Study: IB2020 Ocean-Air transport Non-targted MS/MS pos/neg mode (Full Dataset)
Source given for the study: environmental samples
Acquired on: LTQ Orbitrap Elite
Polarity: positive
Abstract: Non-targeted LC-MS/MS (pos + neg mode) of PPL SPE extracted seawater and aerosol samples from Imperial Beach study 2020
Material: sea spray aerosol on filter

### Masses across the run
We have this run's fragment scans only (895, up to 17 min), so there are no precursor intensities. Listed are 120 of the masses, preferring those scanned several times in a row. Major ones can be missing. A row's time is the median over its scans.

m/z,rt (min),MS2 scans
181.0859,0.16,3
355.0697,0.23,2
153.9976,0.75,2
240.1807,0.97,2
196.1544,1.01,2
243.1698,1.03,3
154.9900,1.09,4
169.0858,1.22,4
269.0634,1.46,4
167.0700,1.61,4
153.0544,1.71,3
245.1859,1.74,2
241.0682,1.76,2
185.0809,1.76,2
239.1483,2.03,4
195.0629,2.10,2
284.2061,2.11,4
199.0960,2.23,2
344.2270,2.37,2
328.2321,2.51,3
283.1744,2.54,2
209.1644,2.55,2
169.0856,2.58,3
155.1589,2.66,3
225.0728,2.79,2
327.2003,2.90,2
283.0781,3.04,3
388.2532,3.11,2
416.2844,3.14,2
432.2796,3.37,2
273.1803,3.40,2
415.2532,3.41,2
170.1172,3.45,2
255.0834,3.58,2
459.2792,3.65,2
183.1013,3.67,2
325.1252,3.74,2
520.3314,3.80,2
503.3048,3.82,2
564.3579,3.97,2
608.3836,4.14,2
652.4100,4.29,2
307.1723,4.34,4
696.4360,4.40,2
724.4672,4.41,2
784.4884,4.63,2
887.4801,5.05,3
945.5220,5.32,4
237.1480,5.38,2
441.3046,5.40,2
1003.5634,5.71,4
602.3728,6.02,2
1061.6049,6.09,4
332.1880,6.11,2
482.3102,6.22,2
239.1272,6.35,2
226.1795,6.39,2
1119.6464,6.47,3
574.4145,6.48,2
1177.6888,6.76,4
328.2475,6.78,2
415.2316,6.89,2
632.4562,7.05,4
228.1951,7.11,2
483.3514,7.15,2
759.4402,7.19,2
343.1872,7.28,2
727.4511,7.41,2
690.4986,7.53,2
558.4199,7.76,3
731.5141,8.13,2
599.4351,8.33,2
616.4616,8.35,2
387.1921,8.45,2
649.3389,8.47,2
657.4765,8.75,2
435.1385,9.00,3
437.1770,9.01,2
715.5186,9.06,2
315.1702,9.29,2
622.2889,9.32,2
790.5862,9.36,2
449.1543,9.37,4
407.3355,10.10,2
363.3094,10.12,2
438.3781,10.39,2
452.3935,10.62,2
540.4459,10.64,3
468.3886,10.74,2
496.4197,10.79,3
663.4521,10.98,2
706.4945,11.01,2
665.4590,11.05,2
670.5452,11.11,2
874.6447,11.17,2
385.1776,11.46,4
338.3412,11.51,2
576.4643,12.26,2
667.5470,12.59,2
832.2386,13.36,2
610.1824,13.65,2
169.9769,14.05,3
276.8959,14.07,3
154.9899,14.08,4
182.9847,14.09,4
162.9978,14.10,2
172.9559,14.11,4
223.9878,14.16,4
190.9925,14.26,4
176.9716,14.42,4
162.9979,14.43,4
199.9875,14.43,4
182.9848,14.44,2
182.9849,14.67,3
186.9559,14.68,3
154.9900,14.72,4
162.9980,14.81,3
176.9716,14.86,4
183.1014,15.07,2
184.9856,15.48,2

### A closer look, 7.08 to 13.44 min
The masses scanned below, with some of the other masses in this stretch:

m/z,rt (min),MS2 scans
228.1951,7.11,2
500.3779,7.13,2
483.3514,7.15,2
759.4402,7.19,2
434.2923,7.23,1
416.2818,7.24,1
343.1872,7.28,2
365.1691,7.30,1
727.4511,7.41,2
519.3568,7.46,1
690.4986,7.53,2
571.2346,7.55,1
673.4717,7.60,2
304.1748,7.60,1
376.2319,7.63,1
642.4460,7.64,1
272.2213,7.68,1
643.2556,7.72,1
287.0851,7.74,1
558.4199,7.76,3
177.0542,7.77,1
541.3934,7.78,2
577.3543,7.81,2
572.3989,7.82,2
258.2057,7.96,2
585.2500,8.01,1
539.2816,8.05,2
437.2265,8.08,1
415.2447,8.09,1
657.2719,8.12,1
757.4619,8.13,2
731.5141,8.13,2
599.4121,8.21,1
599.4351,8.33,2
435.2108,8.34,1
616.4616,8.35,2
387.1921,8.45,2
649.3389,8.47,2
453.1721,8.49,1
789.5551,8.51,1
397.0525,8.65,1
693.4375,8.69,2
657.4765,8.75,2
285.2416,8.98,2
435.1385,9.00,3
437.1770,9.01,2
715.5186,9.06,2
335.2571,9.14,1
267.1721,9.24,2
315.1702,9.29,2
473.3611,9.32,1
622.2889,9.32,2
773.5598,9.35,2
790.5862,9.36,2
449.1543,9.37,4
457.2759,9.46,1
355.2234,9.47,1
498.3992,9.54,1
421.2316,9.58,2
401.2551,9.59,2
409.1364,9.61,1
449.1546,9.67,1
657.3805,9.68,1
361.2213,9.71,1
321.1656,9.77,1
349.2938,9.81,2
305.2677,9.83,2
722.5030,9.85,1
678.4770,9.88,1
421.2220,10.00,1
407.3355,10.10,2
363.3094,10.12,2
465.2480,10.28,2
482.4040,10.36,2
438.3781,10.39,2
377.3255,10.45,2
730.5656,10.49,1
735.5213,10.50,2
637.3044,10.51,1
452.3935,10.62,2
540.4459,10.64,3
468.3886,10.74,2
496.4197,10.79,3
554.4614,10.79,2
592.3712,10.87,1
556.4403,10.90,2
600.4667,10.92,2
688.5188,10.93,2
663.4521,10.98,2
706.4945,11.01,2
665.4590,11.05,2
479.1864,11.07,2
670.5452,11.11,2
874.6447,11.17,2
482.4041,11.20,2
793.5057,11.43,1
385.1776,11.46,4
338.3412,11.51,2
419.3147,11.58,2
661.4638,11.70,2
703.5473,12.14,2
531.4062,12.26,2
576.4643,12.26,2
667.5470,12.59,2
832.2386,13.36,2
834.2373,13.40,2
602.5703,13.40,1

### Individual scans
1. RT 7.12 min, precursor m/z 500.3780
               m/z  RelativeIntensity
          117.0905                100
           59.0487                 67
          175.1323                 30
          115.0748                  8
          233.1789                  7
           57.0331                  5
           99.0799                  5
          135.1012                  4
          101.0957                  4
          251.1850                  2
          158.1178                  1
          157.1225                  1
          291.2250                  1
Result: Likely PPG (8), CC(O)COC(C)COC(C)COC(C)COC(C)COC(C)COC(C)COC(C)CO (C24H50O9, [M+NH4]+). Confidence 0.72. Class: Organooxygen compounds.
Ranked candidates for C24H50O9 [M+NH4]+:
- PPG (8), CC(O)COC(C)COC(C)COC(C)COC(C)COC(C)COC(C)COC(C)CO 72%
- CC(O)COC(C)COC(C)COC(C)COCC(C)OCC(C)OCC(C)OCC(C)O 6%
- none of these 22%
Assigned peaks:
- m/z 57.0331 C3H5O+
- m/z 59.0487 C3H7O+
- m/z 99.0799 C6H11O+
- m/z 115.0748 C6H11O2+
- m/z 117.0905 C6H13O2+
- m/z 175.1323 C9H19O3+

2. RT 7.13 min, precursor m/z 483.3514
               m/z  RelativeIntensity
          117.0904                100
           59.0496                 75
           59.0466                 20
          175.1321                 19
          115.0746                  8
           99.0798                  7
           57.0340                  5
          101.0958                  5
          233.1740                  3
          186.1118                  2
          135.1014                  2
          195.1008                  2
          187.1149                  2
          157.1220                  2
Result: Appears at about the same time as scan 1, and together they fit one molecule, C24H50O9, as [M+NH4]+ there and [M+H]+ here. [M+H]+ of C24H50O9; best candidate, uncertain: PPG (8), CC(O)COC(C)COC(C)COC(C)COC(C)COC(C)COC(C)COC(C)CO. Confidence 0.68.
Ranked candidates for C24H50O9 [M+H]+:
- PPG (8), CC(O)COC(C)COC(C)COC(C)COC(C)COC(C)COC(C)COC(C)CO 68%
- none of these 32%
Assigned peaks:
- m/z 57.0340 C3H5O+
- m/z 59.0496 C3H7O+
- m/z 99.0798 C6H11O+
- m/z 101.0958 C6H13O+
- m/z 115.0746 C6H11O2+
- m/z 117.0904 C6H13O2+
- m/z 175.1321 C9H19O3+

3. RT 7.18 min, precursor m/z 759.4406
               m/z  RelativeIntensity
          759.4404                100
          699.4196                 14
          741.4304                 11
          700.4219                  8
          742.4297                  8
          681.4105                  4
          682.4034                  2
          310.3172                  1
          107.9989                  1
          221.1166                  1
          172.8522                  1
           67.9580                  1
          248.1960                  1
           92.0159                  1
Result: Neutral losses: H2O to 741.4304, C2H4O2 to 699.4196. Formula: undetermined. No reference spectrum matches.

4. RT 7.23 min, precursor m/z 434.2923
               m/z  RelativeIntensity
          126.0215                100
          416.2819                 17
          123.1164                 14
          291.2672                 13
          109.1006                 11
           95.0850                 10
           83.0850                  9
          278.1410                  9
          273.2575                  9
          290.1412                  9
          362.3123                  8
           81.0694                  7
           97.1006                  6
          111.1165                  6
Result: Tentatively the lipid FA 20:1;O amide of taurine (C22H43NO5S, [M+H]+). Confidence 0.67.
Assigned peaks:
- m/z 81.0694 C6H9+
- m/z 83.0850 C6H11+
- m/z 95.0850 C7H11+
- m/z 97.1006 C7H13+
- m/z 109.1006 C8H13+
- m/z 111.1165 C8H15+
- m/z 123.1164 C9H15+
- m/z 126.0215 C2H8NO3S+
- m/z 273.2575 C20H33+
- m/z 278.1410 C12H24NO4S+ (loss of C10H20O)
- m/z 290.1412 C13H24NO4S+ (loss of C9H20O)
- m/z 291.2672 C20H35O+
- m/z 416.2819 C22H42NO4S+ (loss of H2O)

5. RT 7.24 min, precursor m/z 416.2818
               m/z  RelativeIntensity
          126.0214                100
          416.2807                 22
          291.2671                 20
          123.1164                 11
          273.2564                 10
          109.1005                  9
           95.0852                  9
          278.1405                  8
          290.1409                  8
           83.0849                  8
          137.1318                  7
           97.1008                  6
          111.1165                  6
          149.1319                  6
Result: Elutes with scan 4, and together they fit one molecule, C22H43NO5S, as [M+H]+ there and [M+H-H2O]+ here. Going by this scan only: Level 3: C22H41NO4S | [M+H]+ | FA 20:2 amide of taurine or isomer. (N-acyl amide).
Assigned peaks:
- m/z 83.0849 C6H11+
- m/z 95.0852 C7H11+
- m/z 97.1008 C7H13+
- m/z 109.1005 C8H13+
- m/z 123.1164 C9H15+
- m/z 126.0214 C2H8NO3S+
- m/z 137.1318 C10H17+
- m/z 149.1319 C11H17+
- m/z 273.2564 C20H33+
- m/z 291.2671 C20H35O+ (loss of C2H7NO3S)
- m/z 416.2807 precursor

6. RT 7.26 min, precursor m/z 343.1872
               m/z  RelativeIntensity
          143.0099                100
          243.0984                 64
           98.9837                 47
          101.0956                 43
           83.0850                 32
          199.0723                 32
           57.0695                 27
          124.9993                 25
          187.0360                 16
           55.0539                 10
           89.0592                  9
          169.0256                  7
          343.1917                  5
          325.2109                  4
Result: [M+H]+ of C14H31O7P; best candidate, uncertain: bis(2-butoxyethyl) 2-hydroxyethyl phosphate, CCCCOCCOP(=O)(OCCO)OCCOCCCC. Confidence 0.63. Class: Organic phosphoric acids and derivatives.
Ranked candidates for C14H31O7P [M+H]+:
- bis(2-butoxyethyl) 2-hydroxyethyl phosphate, CCCCOCCOP(=O)(OCCO)OCCOCCCC 63%
- CCCCOCCOCCOP(=O)(O)OCCOCCCC (in silico) 5%
- none of these 32%
Assigned peaks:
- m/z 55.0539 C4H7+
- m/z 57.0695 C4H9+
- m/z 83.0850 C6H11+
- m/z 89.0592 C4H9O2+
- m/z 98.9837 H4O4P+
- m/z 101.0956 C6H13O+
- m/z 124.9993 C2H6O4P+
- m/z 143.0099 C2H8O5P+
- m/z 169.0256 C4H10O5P+ (loss of C10H22O2)
- m/z 187.0360 C4H12O6P+ (loss of C10H20O)
- m/z 199.0723 C6H16O5P+ (loss of C8H16O2)
- m/z 243.0984 C8H20O6P+ (loss of C6H12O)

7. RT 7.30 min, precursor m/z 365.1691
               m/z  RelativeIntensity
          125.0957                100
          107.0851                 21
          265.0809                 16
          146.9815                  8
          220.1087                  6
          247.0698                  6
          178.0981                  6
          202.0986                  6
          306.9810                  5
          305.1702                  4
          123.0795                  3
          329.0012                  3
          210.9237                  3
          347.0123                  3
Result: Elutes with scan 6, and the two masses fit one molecule, C14H31O7P, as [M+H]+ there and [M+Na]+ here. So this ion is probably C14H31NaO7P+.
Ranked candidates for C14H31O7P [M+Na]+:
- bis(2-butoxyethyl) 2-hydroxyethyl phosphate, CCCCOCCOP(=O)(OCCO)OCCOCCCC 35%
- none of these 65%
Assigned peaks:
- m/z 107.0851 C8H11+
- m/z 125.0957 C8H13O+
- m/z 146.9815 C2H5NaO4P+
- m/z 247.0698 C8H17NaO5P+ (loss of C6H14O2)
- m/z 265.0809 C8H19NaO6P+ (loss of C6H12O)

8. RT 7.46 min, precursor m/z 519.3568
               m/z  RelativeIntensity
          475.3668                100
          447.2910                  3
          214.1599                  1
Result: Best ion formula, uncertain: C33H47N2O3+. Confidence 0.81.
Assigned peaks:
- m/z 475.3668 C32H47N2O+ (loss of CO2)

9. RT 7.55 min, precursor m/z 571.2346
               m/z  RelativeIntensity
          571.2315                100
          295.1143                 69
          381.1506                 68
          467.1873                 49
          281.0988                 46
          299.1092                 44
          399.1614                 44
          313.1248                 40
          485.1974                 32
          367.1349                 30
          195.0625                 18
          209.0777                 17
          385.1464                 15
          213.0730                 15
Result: C25H40NaO13+; most likely C25H40O13 as [M+Na]+. No structure assigned. Confidence 0.97. Class: Carboxylic acids and derivatives.
Ranked candidates for C25H40O13 [M+Na]+:
- COC(=O)CC(C)OC(=O)CC(C)OC(=O)CC(C)OC(=O)CC(C)OC(=O)CC(C)OC(=O)CC(C)O (in silico) 8%
- CCC(O)C(=O)OC(CC)C(=O)OC(CC)C(=O)OC(CC)C(=O)OC(CC)C(=O)OC(CC)C(=O)OC 5%
- none of these 87%
Assigned peaks:
- m/z 195.0625 C8H12NaO4+
- m/z 209.0777 C9H14NaO4+
- m/z 213.0730 C8H14NaO5+
- m/z 281.0988 C12H18NaO6+
- m/z 295.1143 C13H20NaO6+
- m/z 299.1092 C12H20NaO7+
- m/z 313.1248 C13H22NaO7+
- m/z 367.1349 C16H24NaO8+
- m/z 381.1506 C17H26NaO8+ (loss of C8H14O5)
- m/z 385.1464 C16H26NaO9+ (loss of C9H14O4)
- m/z 399.1614 C17H28NaO9+ (loss of C8H12O4)
- m/z 467.1873 C21H32NaO10+ (loss of C4H8O3)
- m/z 485.1974 C21H34NaO11+ (loss of C4H6O2)
- m/z 571.2315 precursor

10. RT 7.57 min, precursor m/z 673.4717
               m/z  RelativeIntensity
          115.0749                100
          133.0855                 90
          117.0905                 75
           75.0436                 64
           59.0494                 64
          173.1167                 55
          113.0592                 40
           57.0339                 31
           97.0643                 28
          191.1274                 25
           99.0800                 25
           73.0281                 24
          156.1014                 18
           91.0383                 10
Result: C33H69O13+; most likely C33H68O13 as [M+H]+. No structure assigned. Confidence 0.71.
Ranked candidates for C33H68O13 [M+H]+:
- CC(COCC(C)OC(C)COCC(C)OC(C)CO)OCC(O)COCC(C)OCC(C)OC(C)COCC(C)OC(C)CO 18%
- CC(O)COC(C)COC(C)COC(C)COC(C)COC(C)COC(C)COC(C)COC(C)COC(C)COCC(O)CO (in silico) 4%
- CC(CO)OCC(C)OCC(C)OCC(C)OCC(C)OCC(C)OCC(C)OCC(C)OCC(C)OCC(C)OCC(O)CO (in silico) 4%
- none of these 74%
Assigned peaks:
- m/z 57.0339 C3H5O+
- m/z 59.0494 C3H7O+
- m/z 73.0281 C3H5O2+
- m/z 75.0436 C3H7O2+
- m/z 91.0383 C3H7O3+
- m/z 97.0643 C6H9O+
- m/z 99.0800 C6H11O+
- m/z 113.0592 C6H9O2+
- m/z 115.0749 C6H11O2+
- m/z 117.0905 C6H13O2+
- m/z 133.0855 C6H13O3+
- m/z 173.1167 C9H17O3+
- m/z 191.1274 C9H19O4+

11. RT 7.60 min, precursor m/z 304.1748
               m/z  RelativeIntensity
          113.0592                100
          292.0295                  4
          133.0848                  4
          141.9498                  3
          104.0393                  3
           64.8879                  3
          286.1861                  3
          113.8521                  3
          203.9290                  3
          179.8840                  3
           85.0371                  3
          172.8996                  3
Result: Best ion formula, uncertain: C14H26NO6+. Confidence 0.80. Class: Carboxylic acids and derivatives.
Assigned peaks:
- m/z 113.0592 C6H9O2+ (loss of C8H17NO4)

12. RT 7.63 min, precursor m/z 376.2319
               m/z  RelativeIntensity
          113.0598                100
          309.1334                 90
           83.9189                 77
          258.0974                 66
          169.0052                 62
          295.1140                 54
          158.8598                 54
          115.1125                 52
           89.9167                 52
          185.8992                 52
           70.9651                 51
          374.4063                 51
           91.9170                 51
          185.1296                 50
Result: Best ion formula, uncertain: C18H34NO7+. This ion alone may not settle the call.

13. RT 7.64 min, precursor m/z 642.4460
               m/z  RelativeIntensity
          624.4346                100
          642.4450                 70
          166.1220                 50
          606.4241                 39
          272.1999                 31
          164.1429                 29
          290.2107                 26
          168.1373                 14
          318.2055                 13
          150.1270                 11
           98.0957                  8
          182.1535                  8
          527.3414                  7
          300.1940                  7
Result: Best ion formula, uncertain: C37H60N3O6+. Confidence 0.80.
Assigned peaks:
- m/z 98.0957 C6H12N+
- m/z 150.1270 C10H16N+
- m/z 164.1429 C11H18N+
- m/z 166.1220 C10H16NO+
- m/z 168.1373 C10H18NO+
- m/z 182.1535 C11H20NO+
- m/z 272.1999 C18H26NO+
- m/z 290.2107 C18H28NO2+
- m/z 300.1940 C19H26NO2+
- m/z 318.2055 C19H28NO3+
- m/z 606.4241 C37H56N3O4+ (loss of 2 H2O)
- m/z 624.4346 C37H58N3O5+ (loss of H2O)
- m/z 642.4450 precursor

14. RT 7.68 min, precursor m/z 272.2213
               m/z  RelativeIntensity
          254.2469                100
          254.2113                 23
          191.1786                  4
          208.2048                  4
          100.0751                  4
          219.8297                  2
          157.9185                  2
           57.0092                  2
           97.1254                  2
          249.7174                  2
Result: Best ion formula, uncertain: C15H30NO3+.

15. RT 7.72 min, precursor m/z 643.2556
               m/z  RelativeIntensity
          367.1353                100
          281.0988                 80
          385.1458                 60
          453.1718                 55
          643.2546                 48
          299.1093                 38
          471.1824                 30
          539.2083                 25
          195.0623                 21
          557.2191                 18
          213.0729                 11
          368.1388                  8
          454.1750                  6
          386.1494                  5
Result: Likely CC(O)CC(=O)OC(C)CC(=O)OC(C)CC(=O)OC(C)CC(=O)OC(C)CC(=O)OC(C)CC(=O)OC(C)CC(=O)O (C28H44O15, [M+Na]+). Confidence 0.80. Class: Carboxylic acids and derivatives.
Ranked candidates for C28H44O15 [M+Na]+:
- CC(O)CC(=O)OC(C)CC(=O)OC(C)CC(=O)OC(C)CC(=O)OC(C)CC(=O)OC(C)CC(=O)OC(C)CC(=O)O 80%
- none of these 20%
Assigned peaks:
- m/z 195.0623 C8H12NaO4+
- m/z 213.0729 C8H14NaO5+
- m/z 281.0988 C12H18NaO6+
- m/z 299.1093 C12H20NaO7+
- m/z 367.1353 C16H24NaO8+
- m/z 385.1458 C16H26NaO9+
- m/z 453.1718 C20H30NaO10+ (loss of C8H14O5)
- m/z 471.1824 C20H32NaO11+ (loss of C8H12O4)
- m/z 539.2083 C24H36NaO12+ (loss of C4H8O3)
- m/z 643.2546 precursor

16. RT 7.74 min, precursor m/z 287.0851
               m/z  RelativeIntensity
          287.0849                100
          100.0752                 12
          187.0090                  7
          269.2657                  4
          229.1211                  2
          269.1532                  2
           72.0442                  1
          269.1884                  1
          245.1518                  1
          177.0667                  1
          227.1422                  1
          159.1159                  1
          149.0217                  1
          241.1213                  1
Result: Small ions: 100.0752 C5H10NO+, 72.0442 C3H6NO+. Formula: undetermined. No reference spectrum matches.

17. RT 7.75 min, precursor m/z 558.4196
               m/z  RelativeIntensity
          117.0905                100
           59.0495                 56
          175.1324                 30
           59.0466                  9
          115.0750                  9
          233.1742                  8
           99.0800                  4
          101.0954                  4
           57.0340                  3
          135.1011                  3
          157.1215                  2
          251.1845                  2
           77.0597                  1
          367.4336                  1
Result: Likely PPG (9), CC(O)COC(C)COC(C)COC(C)COC(C)COC(C)COC(C)COC(C)COC(C)CO (C27H56O10, [M+NH4]+). Confidence 0.70. Class: Organooxygen compounds.
Ranked candidates for C27H56O10 [M+NH4]+:
- PPG (9), CC(O)COC(C)COC(C)COC(C)COC(C)COC(C)COC(C)COC(C)COC(C)CO 70%
- none of these 30%
Assigned peaks:
- m/z 59.0495 C3H7O+
- m/z 99.0800 C6H11O+
- m/z 115.0750 C6H11O2+
- m/z 117.0905 C6H13O2+
- m/z 175.1324 C9H19O3+
- m/z 233.1742 C12H25O4+

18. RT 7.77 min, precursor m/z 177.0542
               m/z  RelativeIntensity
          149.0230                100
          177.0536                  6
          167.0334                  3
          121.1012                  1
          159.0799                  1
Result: Ion formula C10H9O3+; adduct and structure open. Confidence 0.96.
Assigned peaks:
- m/z 149.0230 C8H5O3+ (loss of C2H4)
- m/z 177.0536 precursor

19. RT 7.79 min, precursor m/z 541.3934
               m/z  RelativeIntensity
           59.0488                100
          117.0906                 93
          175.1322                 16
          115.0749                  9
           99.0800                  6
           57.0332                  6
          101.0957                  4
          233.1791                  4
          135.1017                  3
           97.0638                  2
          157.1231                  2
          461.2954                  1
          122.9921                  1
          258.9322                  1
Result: Appears at about the same time as scan 17, and together they fit one molecule, C27H56O10, as [M+NH4]+ there and [M+H]+ here. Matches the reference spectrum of PPG (9). Formula C27H56O10, ion [M+H]+, structure CC(O)COC(C)COC(C)COC(C)COC(C)COC(C)COC(C)COC(C)COC(C)CO.
Assigned peaks:
- m/z 57.0332 C3H5O+
- m/z 59.0488 C3H7O+
- m/z 99.0800 C6H11O+
- m/z 101.0957 C6H13O+
- m/z 115.0749 C6H11O2+
- m/z 117.0906 C6H13O2+
- m/z 175.1322 C9H19O3+

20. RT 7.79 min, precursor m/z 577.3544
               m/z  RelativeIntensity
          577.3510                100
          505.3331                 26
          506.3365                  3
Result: [M+Na]+ of C27H54O11; best candidate, uncertain: CCCCCCCCOCCOCCOCCOCCOCCOCCOCCOCCOCCC(=O)O. Confidence 0.51. Class: Carboxylic acids and derivatives.
Ranked candidates for C27H54O11 [M+Na]+:
- CCCCCCCCOCCOCCOCCOCCOCCOCCOCCOCCOCCC(=O)O 51%
- none of these 49%
Assigned peaks:
- m/z 505.3331 C24H50NaO9+ (loss of C3H4O2)
- m/z 577.3510 precursor

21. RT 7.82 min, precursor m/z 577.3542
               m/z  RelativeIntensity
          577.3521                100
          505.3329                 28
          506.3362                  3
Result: [M+Na]+ of C27H54O11; best candidate, uncertain: CCCCCCCCOCCOCCOCCOCCOCCOCCOCCOCCOCCC(=O)O. Confidence 0.51. Class: Carboxylic acids and derivatives.
Ranked candidates for C27H54O11 [M+Na]+:
- CCCCCCCCOCCOCCOCCOCCOCCOCCOCCOCCOCCC(=O)O 51%
- none of these 49%
Assigned peaks:
- m/z 505.3329 C24H50NaO9+ (loss of C3H4O2)
- m/z 577.3521 precursor

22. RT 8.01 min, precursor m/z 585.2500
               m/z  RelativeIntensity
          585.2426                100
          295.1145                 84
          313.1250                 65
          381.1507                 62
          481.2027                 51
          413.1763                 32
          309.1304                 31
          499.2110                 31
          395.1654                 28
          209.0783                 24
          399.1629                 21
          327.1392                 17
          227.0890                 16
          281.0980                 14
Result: Formula: undetermined. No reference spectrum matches.

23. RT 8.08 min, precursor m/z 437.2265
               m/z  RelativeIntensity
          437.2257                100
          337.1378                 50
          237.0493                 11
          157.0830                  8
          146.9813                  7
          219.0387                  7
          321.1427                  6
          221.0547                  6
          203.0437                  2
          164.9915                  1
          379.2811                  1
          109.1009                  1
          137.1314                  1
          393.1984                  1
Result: C18H39NaO8P+; most likely C18H39O8P as [M+Na]+. No structure assigned. Confidence 0.97. Class: Organic phosphoric acids and derivatives.
Ranked candidates for C18H39O8P [M+Na]+:
- bis(2-butoxyethyl) 2-(4-hydroxybutoxy)ethyl phosphate, CCCCOCCOP(=O)(OCCOCCCC)OCCOCCCCO 36%
- bis(2-butoxyethyl) 2-(3-hydroxybutoxy)ethyl phosphate, CCCCOCCOP(=O)(OCCOCCCC)OCCOCCC(C)O 25%
- bis(2-butoxyethyl) 2-(2-hydroxybutoxy)ethyl phosphate, CCCCOCCOP(=O)(OCCOCCCC)OCCOCC(O)CC (in silico) 4%
- none of these 35%
Assigned peaks:
- m/z 146.9813 C2H5NaO4P+
- m/z 157.0830 C6H14NaO3+
- m/z 203.0437 C6H13NaO4P+
- m/z 219.0387 C6H13NaO5P+
- m/z 221.0547 C6H15NaO5P+
- m/z 237.0493 C6H15NaO6P+
- m/z 321.1427 C12H27NaO6P+ (loss of C6H12O2)
- m/z 337.1378 C12H27NaO7P+ (loss of C6H12O)
- m/z 437.2257 precursor

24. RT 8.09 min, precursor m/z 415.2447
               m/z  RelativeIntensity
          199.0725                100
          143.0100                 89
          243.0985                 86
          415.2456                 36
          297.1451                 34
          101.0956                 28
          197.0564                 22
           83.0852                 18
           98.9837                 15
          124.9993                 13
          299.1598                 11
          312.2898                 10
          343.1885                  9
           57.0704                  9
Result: Comes out with scan 23, and together they fit one molecule, C18H39O8P, as [M+Na]+ there and [M+H]+ here. [M+H]+ of C18H39O8P; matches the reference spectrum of CCCCOCCOP(=O)(OCCOCCCC)OCCOCCC(C)O.
Assigned peaks:
- m/z 57.0704 C4H9+
- m/z 83.0852 C6H11+
- m/z 98.9837 H4O4P+
- m/z 101.0956 C6H13O+
- m/z 124.9993 C2H6O4P+
- m/z 143.0100 C2H8O5P+
- m/z 197.0564 C6H14O5P+
- m/z 199.0725 C6H16O5P+
- m/z 243.0985 C8H20O6P+ (loss of C10H20O2)
- m/z 297.1451 C12H26O6P+ (loss of C6H14O2)
- m/z 299.1598 C12H28O6P+ (loss of C6H12O2)
- m/z 415.2456 precursor

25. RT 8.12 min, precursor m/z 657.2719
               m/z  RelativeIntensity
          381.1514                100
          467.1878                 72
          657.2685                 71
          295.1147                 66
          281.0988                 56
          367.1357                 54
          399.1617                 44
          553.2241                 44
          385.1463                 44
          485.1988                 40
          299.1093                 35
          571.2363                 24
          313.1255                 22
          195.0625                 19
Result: C29H46NaO15+; most likely C29H46O15 as [M+Na]+. No structure assigned. Confidence 0.96. Class: Carboxylic acids and derivatives.
Ranked candidates for C29H46O15 [M+Na]+:
- COC(=O)CC(C)OC(=O)CC(C)OC(=O)CC(C)OC(=O)CC(C)OC(=O)CC(C)OC(=O)CC(C)OC(=O)CC(C)O (in silico) 18%
- none of these 82%
Assigned peaks:
- m/z 195.0625 C8H12NaO4+
- m/z 281.0988 C12H18NaO6+
- m/z 295.1147 C13H20NaO6+
- m/z 299.1093 C12H20NaO7+
- m/z 313.1255 C13H22NaO7+
- m/z 367.1357 C16H24NaO8+
- m/z 381.1514 C17H26NaO8+
- m/z 385.1463 C16H26NaO9+
- m/z 399.1617 C17H28NaO9+
- m/z 467.1878 C21H32NaO10+ (loss of C8H14O5)
- m/z 553.2241 C25H38NaO12+ (loss of C4H8O3)
- m/z 571.2363 C27H39O13+
- m/z 657.2685 precursor

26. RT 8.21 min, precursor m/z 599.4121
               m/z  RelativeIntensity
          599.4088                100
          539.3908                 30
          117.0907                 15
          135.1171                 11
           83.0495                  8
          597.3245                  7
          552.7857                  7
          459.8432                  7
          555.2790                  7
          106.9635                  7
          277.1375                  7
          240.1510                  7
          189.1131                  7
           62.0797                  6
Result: Neutral losses: C2H4O2 to 539.3908. Small ions: 117.0907 C6H13O2+. Formula: undetermined. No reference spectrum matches.

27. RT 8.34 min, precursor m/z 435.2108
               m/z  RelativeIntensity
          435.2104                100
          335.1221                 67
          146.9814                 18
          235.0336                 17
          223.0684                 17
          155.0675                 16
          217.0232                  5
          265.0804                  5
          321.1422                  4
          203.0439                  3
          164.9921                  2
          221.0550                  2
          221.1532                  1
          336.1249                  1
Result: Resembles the [M+Na]+ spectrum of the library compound (CCCCOCCOP(=O)(OCCOCCCC)OCCOCCC(C)O, m/z 437.2275); the precursor differs by -H2. Likely C18H37O8P, observed as [M+Na]+. Most simply two fewer hydrogens (one more ring or double bond), position undetermined. The scaffold is a hypothesis.
Assigned peaks:
- m/z 146.9814 C2H5NaO4P+
- m/z 155.0675 C6H12NaO3+
- m/z 164.9921 C2H7NaO5P+
- m/z 203.0439 C6H13NaO4P+
- m/z 217.0232 C6H11NaO5P+
- m/z 221.0550 C6H15NaO5P+
- m/z 235.0336 C6H13NaO6P+
- m/z 321.1422 C12H27NaO6P+ (loss of C6H10O2)
- m/z 335.1221 C12H25NaO7P+ (loss of C6H12O)
- m/z 435.2104 precursor

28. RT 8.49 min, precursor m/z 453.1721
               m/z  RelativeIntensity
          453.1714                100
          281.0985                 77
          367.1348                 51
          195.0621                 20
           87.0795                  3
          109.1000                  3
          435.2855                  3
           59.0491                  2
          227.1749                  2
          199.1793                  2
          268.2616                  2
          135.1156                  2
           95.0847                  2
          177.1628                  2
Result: C20H30NaO10+; most likely C20H30O10 as [M+Na]+. No structure assigned. Confidence 0.94.
Ranked candidates for C20H30O10 [M+Na]+:
- CC1CC(=O)OC(C)CC(=O)OC(C)CC(=O)OC(C)CC(=O)OC(C)CC(=O)O1 51%
- CCC1OC(=O)C(CC)OC(=O)C(CC)OC(=O)C(CC)OC(=O)C(CC)OC1=O 4%
- none of these 45%
Assigned peaks:
- m/z 195.0621 C8H12NaO4+
- m/z 281.0985 C12H18NaO6+ (loss of C8H12O4)
- m/z 367.1348 C16H24NaO8+ (loss of C4H6O2)
- m/z 453.1714 precursor

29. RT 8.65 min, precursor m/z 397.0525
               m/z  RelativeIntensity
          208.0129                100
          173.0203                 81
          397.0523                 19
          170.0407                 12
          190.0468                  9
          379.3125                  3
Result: [M+H]+ of C16H11ClF6N2O: Fluopyram, O=C(NCCc1ncc(C(F)(F)F)cc1Cl)c1ccccc1C(F)(F)F. Confidence 0.94. Class: Benzene and substituted derivatives.
Ranked candidates for C16H11ClF6N2O [M+H]+:
- Fluopyram, O=C(NCCc1ncc(C(F)(F)F)cc1Cl)c1ccccc1C(F)(F)F 94%
- none of these 6%
Assigned peaks:
- m/z 170.0407 C8H6F2NO+
- m/z 173.0203 C8H4F3O+
- m/z 190.0468 C8H7F3NO+
- m/z 208.0129 C8H6ClF3N+ (loss of C8H6F3NO)
- m/z 397.0523 precursor

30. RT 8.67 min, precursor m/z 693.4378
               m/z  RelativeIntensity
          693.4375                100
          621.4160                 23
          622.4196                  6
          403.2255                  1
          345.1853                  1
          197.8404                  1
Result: C33H66NaO13+; most likely C33H66O13 as [M+Na]+. No structure assigned. This ion alone may not settle the call. Confidence 0.91.
Assigned peaks:
- m/z 621.4160 C30H62NaO11+ (loss of C3H4O2)
- m/z 693.4375 precursor

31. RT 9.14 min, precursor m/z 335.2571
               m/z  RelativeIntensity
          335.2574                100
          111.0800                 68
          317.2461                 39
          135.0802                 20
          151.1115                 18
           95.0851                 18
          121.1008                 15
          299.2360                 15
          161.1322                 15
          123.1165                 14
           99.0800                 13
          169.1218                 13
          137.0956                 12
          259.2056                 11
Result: C21H35O3+; most likely C21H34O3 as [M+H]+. No structure assigned. Confidence 0.91.
Assigned peaks:
- m/z 95.0851 C7H11+
- m/z 99.0800 C6H11O+
- m/z 111.0800 C7H11O+
- m/z 121.1008 C9H13+
- m/z 123.1165 C9H15+
- m/z 135.0802 C9H11O+
- m/z 137.0956 C9H13O+ (loss of C12H22O2)
- m/z 151.1115 C10H15O+ (loss of C11H20O2)
- m/z 161.1322 C12H17+ (loss of C9H18O3)
- m/z 169.1218 C10H17O2+ (loss of C11H18O)
- m/z 259.2056 C18H27O+ (loss of C3H8O2)
- m/z 299.2360 C21H31O+ (loss of 2 H2O)
- m/z 317.2461 C21H33O2+ (loss of H2O)
- m/z 335.2574 precursor

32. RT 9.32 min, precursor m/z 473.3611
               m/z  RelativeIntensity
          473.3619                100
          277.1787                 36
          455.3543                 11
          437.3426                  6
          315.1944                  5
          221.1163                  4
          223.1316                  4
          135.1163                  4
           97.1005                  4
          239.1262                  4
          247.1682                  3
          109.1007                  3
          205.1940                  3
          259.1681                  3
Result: Ion formula C30H49O4+; adduct and structure open. Confidence 1.00.
Assigned peaks:
- m/z 97.1005 C7H13+
- m/z 109.1007 C8H13+
- m/z 135.1163 C10H15+
- m/z 205.1940 C15H25+
- m/z 221.1163 C13H17O3+
- m/z 223.1316 C13H19O3+
- m/z 239.1262 C13H19O4+
- m/z 247.1682 C16H23O2+
- m/z 259.1681 C17H23O2+
- m/z 277.1787 C17H25O3+ (loss of C13H24O)
- m/z 315.1944 C20H27O3+ (loss of C10H22O)
- m/z 473.3619 precursor

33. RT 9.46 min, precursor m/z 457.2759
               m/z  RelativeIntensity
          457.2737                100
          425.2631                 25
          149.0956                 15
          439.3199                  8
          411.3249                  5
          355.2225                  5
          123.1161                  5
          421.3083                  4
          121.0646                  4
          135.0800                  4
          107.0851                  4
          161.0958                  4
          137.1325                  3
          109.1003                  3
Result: Small ions: 149.0956 C10H13O+, 137.1325 C10H17+, 135.0800 C9H11O+, 123.1161 C9H15+, 121.0646 C8H9O+, 109.1003 C8H13+, 107.0851 C8H11+. Formula: undetermined. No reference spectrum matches.

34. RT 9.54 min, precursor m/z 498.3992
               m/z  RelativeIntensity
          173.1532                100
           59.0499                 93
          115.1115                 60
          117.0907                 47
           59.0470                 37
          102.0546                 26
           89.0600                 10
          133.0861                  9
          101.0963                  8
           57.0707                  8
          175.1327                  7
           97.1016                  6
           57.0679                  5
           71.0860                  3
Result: Ion formula C25H56NO8+; adduct and structure open. Confidence 0.97. Class: Organooxygen compounds.
Assigned peaks:
- m/z 89.0600 C4H9O2+
- m/z 97.1016 C7H13+
- m/z 101.0963 C6H13O+
- m/z 115.1115 C7H15O+
- m/z 117.0907 C6H13O2+
- m/z 133.0861 C6H13O3+
- m/z 173.1532 C10H21O2+
- m/z 175.1327 C9H19O3+

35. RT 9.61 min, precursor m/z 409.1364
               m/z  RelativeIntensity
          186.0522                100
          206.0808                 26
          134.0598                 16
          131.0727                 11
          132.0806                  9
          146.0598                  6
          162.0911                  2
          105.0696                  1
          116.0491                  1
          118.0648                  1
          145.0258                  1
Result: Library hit: Trifloxystrobin; C20H19F3N2O4; [M+H]+; CON=C(C(=O)OC)c1ccccc1CON=C(C)c1cccc(C(F)(F)F)c1. Class: Benzene and substituted derivatives.
Assigned peaks:
- m/z 105.0696 C8H9+
- m/z 116.0491 C8H6N+
- m/z 186.0522 C9H7F3N+

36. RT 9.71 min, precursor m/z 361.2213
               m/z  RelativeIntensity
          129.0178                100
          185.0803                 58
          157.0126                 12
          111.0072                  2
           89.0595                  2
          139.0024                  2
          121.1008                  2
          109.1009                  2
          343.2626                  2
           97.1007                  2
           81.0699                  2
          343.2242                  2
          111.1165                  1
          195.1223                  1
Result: [M+H]+ of Tributyl citrate (C18H32O7); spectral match. CCCCOC(=O)CC(O)(CC(=O)OCCCC)C(=O)OCCCC. Class: Carboxylic acids and derivatives.
Assigned peaks:
- m/z 111.0072 C5H3O3+
- m/z 129.0178 C5H5O4+
- m/z 157.0126 C6H5O5+
- m/z 185.0803 C9H13O4+ (loss of C9H20O3)

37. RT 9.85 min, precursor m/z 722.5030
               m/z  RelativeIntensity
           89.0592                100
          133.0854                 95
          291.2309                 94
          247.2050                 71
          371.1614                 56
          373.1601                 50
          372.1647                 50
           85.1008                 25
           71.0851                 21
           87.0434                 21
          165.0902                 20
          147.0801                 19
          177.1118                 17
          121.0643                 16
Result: Ion formula C37H72NO12+; adduct and structure open. Confidence 0.98. Class: Phenol ethers.
Assigned peaks:
- m/z 71.0851 C5H11+
- m/z 85.1008 C6H13+
- m/z 87.0434 C4H7O2+
- m/z 89.0592 C4H9O2+
- m/z 121.0643 C8H9O+
- m/z 133.0854 C6H13O3+
- m/z 147.0801 C10H11O+
- m/z 165.0902 C10H13O2+
- m/z 177.1118 C8H17O4+
- m/z 247.2050 C17H27O+
- m/z 291.2309 C19H31O2+
- m/z 372.1647 C17H26NO8+

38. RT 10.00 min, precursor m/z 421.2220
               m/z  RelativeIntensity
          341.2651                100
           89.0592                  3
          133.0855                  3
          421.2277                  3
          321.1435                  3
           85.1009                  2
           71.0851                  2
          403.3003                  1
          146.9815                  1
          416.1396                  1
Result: C18H38NaO7S+; most likely C18H38O7S as [M+Na]+. No structure assigned. Confidence 0.95. Class: Organic sulfuric acids and derivatives.
Ranked candidates for C18H38O7S [M+Na]+:
- 2-[2-(2-dodecoxyethoxy)ethoxy]ethyl hydrogen sulfate, CCCCCCCCCCCCOCCOCCOCCOS(=O)(=O)O 28%
- none of these 72%
Assigned peaks:
- m/z 341.2651 C18H38NaO4+ (loss of SO3)

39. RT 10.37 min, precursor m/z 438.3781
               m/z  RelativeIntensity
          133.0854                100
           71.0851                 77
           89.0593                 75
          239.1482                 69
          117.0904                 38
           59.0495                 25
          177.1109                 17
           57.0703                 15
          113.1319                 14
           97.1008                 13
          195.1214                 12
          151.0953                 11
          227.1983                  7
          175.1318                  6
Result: C23H52NO6+; most likely C23H48O6 as [M+NH4]+. No structure assigned. Confidence 0.94. Class: Organooxygen compounds.
Assigned peaks:
- m/z 57.0703 C4H9+
- m/z 59.0495 C3H7O+
- m/z 71.0851 C5H11+
- m/z 97.1008 C7H13+
- m/z 113.1319 C8H17+
- m/z 117.0904 C6H13O2+
- m/z 151.0953 C6H15O4+
- m/z 175.1318 C9H19O3+
- m/z 195.1214 C8H19O5+
- m/z 239.1482 C10H23O6+ (loss of C13H29N)

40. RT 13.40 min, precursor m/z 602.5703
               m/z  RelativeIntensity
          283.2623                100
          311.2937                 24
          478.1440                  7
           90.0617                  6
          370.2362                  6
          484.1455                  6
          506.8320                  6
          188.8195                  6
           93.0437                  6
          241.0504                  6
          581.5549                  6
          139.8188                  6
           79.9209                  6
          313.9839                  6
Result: C36H76NO5+; most likely C36H72O5 as [M+NH4]+. No structure assigned. Confidence 0.77.
Ranked candidates for C36H72O5 [M+NH4]+:
- 2-[2-(2-tetradecoxyethoxy)ethoxy]ethyl hexadecanoate, CCCCCCCCCCCCCCCC(=O)OCCOCCOCCOCCCCCCCCCCCCCC 44%
- 9,10-dihydroxyoctadecyl 12-hydroxyoctadecanoate, CCCCCCCCC(O)C(O)CCCCCCCCOC(=O)CCCCCCCCCCC(O)CCCCCC 15%
- none of these 41%
Assigned peaks:
- m/z 283.2623 C18H35O2+
- m/z 311.2937 C20H39O2+

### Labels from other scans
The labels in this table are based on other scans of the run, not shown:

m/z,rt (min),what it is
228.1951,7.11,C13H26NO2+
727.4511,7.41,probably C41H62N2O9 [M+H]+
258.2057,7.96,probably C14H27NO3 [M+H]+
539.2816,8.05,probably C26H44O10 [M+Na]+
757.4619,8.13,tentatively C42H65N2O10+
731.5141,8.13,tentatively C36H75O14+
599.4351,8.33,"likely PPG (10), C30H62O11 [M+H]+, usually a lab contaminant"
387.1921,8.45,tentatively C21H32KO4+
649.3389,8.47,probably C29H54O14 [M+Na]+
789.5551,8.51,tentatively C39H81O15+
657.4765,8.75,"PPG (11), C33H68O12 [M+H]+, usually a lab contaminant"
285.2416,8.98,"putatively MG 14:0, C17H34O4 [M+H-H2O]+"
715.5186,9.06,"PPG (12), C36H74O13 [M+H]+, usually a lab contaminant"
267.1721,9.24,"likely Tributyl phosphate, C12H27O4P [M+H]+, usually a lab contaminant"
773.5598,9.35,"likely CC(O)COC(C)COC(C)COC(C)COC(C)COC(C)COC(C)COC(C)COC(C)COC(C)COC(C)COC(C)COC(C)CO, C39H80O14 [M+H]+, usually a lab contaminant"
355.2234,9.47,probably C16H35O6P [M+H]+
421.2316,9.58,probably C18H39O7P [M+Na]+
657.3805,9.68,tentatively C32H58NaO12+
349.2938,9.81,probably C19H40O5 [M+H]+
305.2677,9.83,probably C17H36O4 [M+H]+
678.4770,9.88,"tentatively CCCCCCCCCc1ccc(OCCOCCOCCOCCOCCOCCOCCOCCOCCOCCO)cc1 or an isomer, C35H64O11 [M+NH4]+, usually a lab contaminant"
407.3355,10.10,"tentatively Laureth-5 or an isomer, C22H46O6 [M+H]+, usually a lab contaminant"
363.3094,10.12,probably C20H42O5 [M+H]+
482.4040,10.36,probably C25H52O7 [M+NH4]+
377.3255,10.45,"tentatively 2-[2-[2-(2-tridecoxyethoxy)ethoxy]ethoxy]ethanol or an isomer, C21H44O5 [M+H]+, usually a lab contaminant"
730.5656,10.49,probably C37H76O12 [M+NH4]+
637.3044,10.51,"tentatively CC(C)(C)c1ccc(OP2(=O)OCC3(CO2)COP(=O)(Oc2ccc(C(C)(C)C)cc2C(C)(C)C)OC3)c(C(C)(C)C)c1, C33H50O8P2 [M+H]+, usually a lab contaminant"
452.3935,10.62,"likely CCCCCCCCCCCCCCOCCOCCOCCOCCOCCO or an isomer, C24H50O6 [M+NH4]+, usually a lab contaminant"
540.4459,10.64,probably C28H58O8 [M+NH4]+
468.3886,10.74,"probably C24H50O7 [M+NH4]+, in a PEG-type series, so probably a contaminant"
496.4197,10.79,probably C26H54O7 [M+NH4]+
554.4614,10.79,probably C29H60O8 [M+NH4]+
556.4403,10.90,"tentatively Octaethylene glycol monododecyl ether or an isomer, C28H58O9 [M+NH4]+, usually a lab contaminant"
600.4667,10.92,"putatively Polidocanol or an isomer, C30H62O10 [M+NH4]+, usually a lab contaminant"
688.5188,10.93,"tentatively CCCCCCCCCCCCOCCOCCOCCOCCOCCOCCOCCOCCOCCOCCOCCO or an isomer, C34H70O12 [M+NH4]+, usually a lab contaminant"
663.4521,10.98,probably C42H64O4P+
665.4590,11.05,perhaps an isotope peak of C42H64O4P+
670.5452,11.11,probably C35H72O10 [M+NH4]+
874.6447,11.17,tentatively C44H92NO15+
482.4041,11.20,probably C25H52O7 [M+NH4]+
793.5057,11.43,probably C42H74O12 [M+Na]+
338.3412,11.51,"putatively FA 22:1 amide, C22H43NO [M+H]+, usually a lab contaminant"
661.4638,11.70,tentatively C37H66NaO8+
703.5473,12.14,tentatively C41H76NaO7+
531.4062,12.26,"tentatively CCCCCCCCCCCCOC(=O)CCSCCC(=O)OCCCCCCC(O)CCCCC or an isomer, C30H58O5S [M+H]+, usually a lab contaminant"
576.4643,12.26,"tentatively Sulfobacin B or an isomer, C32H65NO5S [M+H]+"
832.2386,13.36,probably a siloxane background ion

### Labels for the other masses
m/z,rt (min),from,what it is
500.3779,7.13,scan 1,"likely PPG (8), C24H50O9 [M+NH4]+, usually a lab contaminant"
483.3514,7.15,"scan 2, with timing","probably [M+H]+ of the molecule that gives 500.3779 (likely PPG (8)), usually a lab contaminant"
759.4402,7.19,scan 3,unknown
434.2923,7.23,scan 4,"tentatively FA 20:1;O amide of taurine, C22H43NO5S [M+H]+"
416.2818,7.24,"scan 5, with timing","tentatively FA 20:2 amide of taurine or an isomer, C22H41NO4S [M+H]+, though it may just be [M+H-H2O]+ of the molecule that gives 434.2923 (tentatively FA 20:1;O amide of taurine)"
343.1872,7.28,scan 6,"tentatively bis(2-butoxyethyl) 2-hydroxyethyl phosphate, C14H31O7P [M+H]+, usually a lab contaminant"
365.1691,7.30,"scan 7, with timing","probably [M+Na]+ of the molecule that gives 343.1872 (tentatively bis(2-butoxyethyl) 2-hydroxyethyl phosphate), usually a lab contaminant"
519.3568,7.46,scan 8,tentatively C33H47N2O3+
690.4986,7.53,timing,probably [M+NH4]+ of the molecule that gives 673.4717 (C33H68O13)
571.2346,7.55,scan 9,probably C25H40O13 [M+Na]+
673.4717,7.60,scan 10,probably C33H68O13 [M+H]+
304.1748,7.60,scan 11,tentatively C14H26NO6+
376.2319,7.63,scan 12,tentatively C18H34NO7+
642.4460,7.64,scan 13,tentatively C37H60N3O6+
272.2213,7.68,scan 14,tentatively C15H30NO3+
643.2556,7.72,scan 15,"likely CC(O)CC(=O)OC(C)CC(=O)OC(C)CC(=O)OC(C)CC(=O)OC(C)CC(=O)OC(C)CC(=O)OC(C)CC(=O)O, C28H44O15 [M+Na]+, usually a lab contaminant"
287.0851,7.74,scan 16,unknown
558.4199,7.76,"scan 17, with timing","probably [M+NH4]+ of the molecule that gives 541.3934 (putatively PPG (9)), usually a lab contaminant"
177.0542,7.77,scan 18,C10H9O3+
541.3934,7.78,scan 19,"putatively PPG (9), C27H56O10 [M+H]+, usually a lab contaminant"
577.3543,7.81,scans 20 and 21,"tentatively CCCCCCCCOCCOCCOCCOCCOCCOCCOCCOCCOCCC(=O)O, C27H54O11 [M+Na]+, usually a lab contaminant"
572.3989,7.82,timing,"probably [M+NH4]+ of the molecule that gives 577.3543 (tentatively CCCCCCCCOCCOCCOCCOCCOCCOCCOCCOCCOCCC(=O)O), usually a lab contaminant"
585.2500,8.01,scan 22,unknown
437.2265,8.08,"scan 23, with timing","probably [M+Na]+ of the molecule that gives 415.2447 (putatively CCCCOCCOP(=O)(OCCOCCCC)OCCOCCC(C)O), usually a lab contaminant"
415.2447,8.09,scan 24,"putatively CCCCOCCOP(=O)(OCCOCCCC)OCCOCCC(C)O, C18H39O8P [M+H]+, usually a lab contaminant"
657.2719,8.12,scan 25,probably C29H46O15 [M+Na]+
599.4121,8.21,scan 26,unknown
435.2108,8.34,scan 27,probably C18H37O8P [M+Na]+
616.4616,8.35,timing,"probably [M+NH4]+ of the molecule that gives 599.4351 (likely PPG (10)), usually a lab contaminant"
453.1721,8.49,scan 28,probably C20H30O10 [M+Na]+
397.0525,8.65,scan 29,"Fluopyram, C16H11ClF6N2O [M+H]+"
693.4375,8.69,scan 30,probably C33H66O13 [M+Na]+
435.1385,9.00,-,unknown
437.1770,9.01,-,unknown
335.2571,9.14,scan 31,probably C21H34O3 [M+H]+
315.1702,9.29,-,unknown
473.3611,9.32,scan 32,C30H49O4+
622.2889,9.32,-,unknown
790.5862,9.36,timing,"probably [M+NH4]+ of the molecule that gives 773.5598 (C39H80O14), usually a lab contaminant"
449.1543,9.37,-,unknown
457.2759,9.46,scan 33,unknown
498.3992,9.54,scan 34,C25H56NO8+
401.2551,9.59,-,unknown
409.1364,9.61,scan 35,"putatively Trifloxystrobin, C20H19F3N2O4 [M+H]+"
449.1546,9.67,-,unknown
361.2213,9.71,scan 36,"putatively Tributyl citrate, C18H32O7 [M+H]+, usually a lab contaminant"
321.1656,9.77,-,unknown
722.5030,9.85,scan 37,C37H72NO12+
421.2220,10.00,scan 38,probably C18H38O7S [M+Na]+
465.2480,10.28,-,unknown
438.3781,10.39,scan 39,probably C23H48O6 [M+NH4]+
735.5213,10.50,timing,probably [M+Na]+ of the molecule that gives 730.5656 (C37H76O12)
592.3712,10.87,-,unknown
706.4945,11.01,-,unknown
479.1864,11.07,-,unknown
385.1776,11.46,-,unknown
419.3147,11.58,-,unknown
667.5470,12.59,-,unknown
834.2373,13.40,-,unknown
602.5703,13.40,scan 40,probably C36H72O5 [M+NH4]+

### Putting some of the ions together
- At 7.13 min, 2 masses probably come from one molecule, likely PPG (8) (C24H50O9), usually a lab contaminant: 500.3779 [M+NH4]+ and 483.3514 [M+H]+.
- At 7.28 min, 2 masses probably come from one molecule, tentatively bis(2-butoxyethyl) 2-hydroxyethyl phosphate (C14H31O7P), usually a lab contaminant: 343.1872 [M+H]+ and 365.1691 [M+Na]+.
- At 7.60 min, 2 masses probably come from one molecule, C33H68O13: 673.4717 [M+H]+ and 690.4986 [M+NH4]+.
- At 7.78 min, 2 masses probably come from one molecule, putatively PPG (9) (C27H56O10), usually a lab contaminant: 541.3934 [M+H]+ and 558.4199 [M+NH4]+.
- At 7.81 min, 2 masses probably come from one molecule, tentatively CCCCCCCCOCCOCCOCCOCCOCCOCCOCCOCCOCCC(=O)O (C27H54O11), usually a lab contaminant: 577.3543 [M+Na]+ and 572.3989 [M+NH4]+.
- At 8.09 min, 2 masses probably come from one molecule, putatively CCCCOCCOP(=O)(OCCOCCCC)OCCOCCC(C)O (C18H39O8P), usually a lab contaminant: 415.2447 [M+H]+ and 437.2265 [M+Na]+.
- At 8.33 min, 2 masses probably come from one molecule, likely PPG (10) (C30H62O11), usually a lab contaminant: 599.4351 [M+H]+ and 616.4616 [M+NH4]+.
- At 9.35 min, 2 masses probably come from one molecule, likely CC(O)COC(C)COC(C)COC(C)COC(C)COC(C)COC(C)COC(C)COC(C)COC(C)COC(C)COC(C)COC(C)CO (C39H80O14), usually a lab contaminant: 773.5598 [M+H]+ and 790.5862 [M+NH4]+.
- At 10.49 min, 2 masses probably come from one molecule, C37H76O12: 730.5656 [M+NH4]+ and 735.5213 [M+Na]+.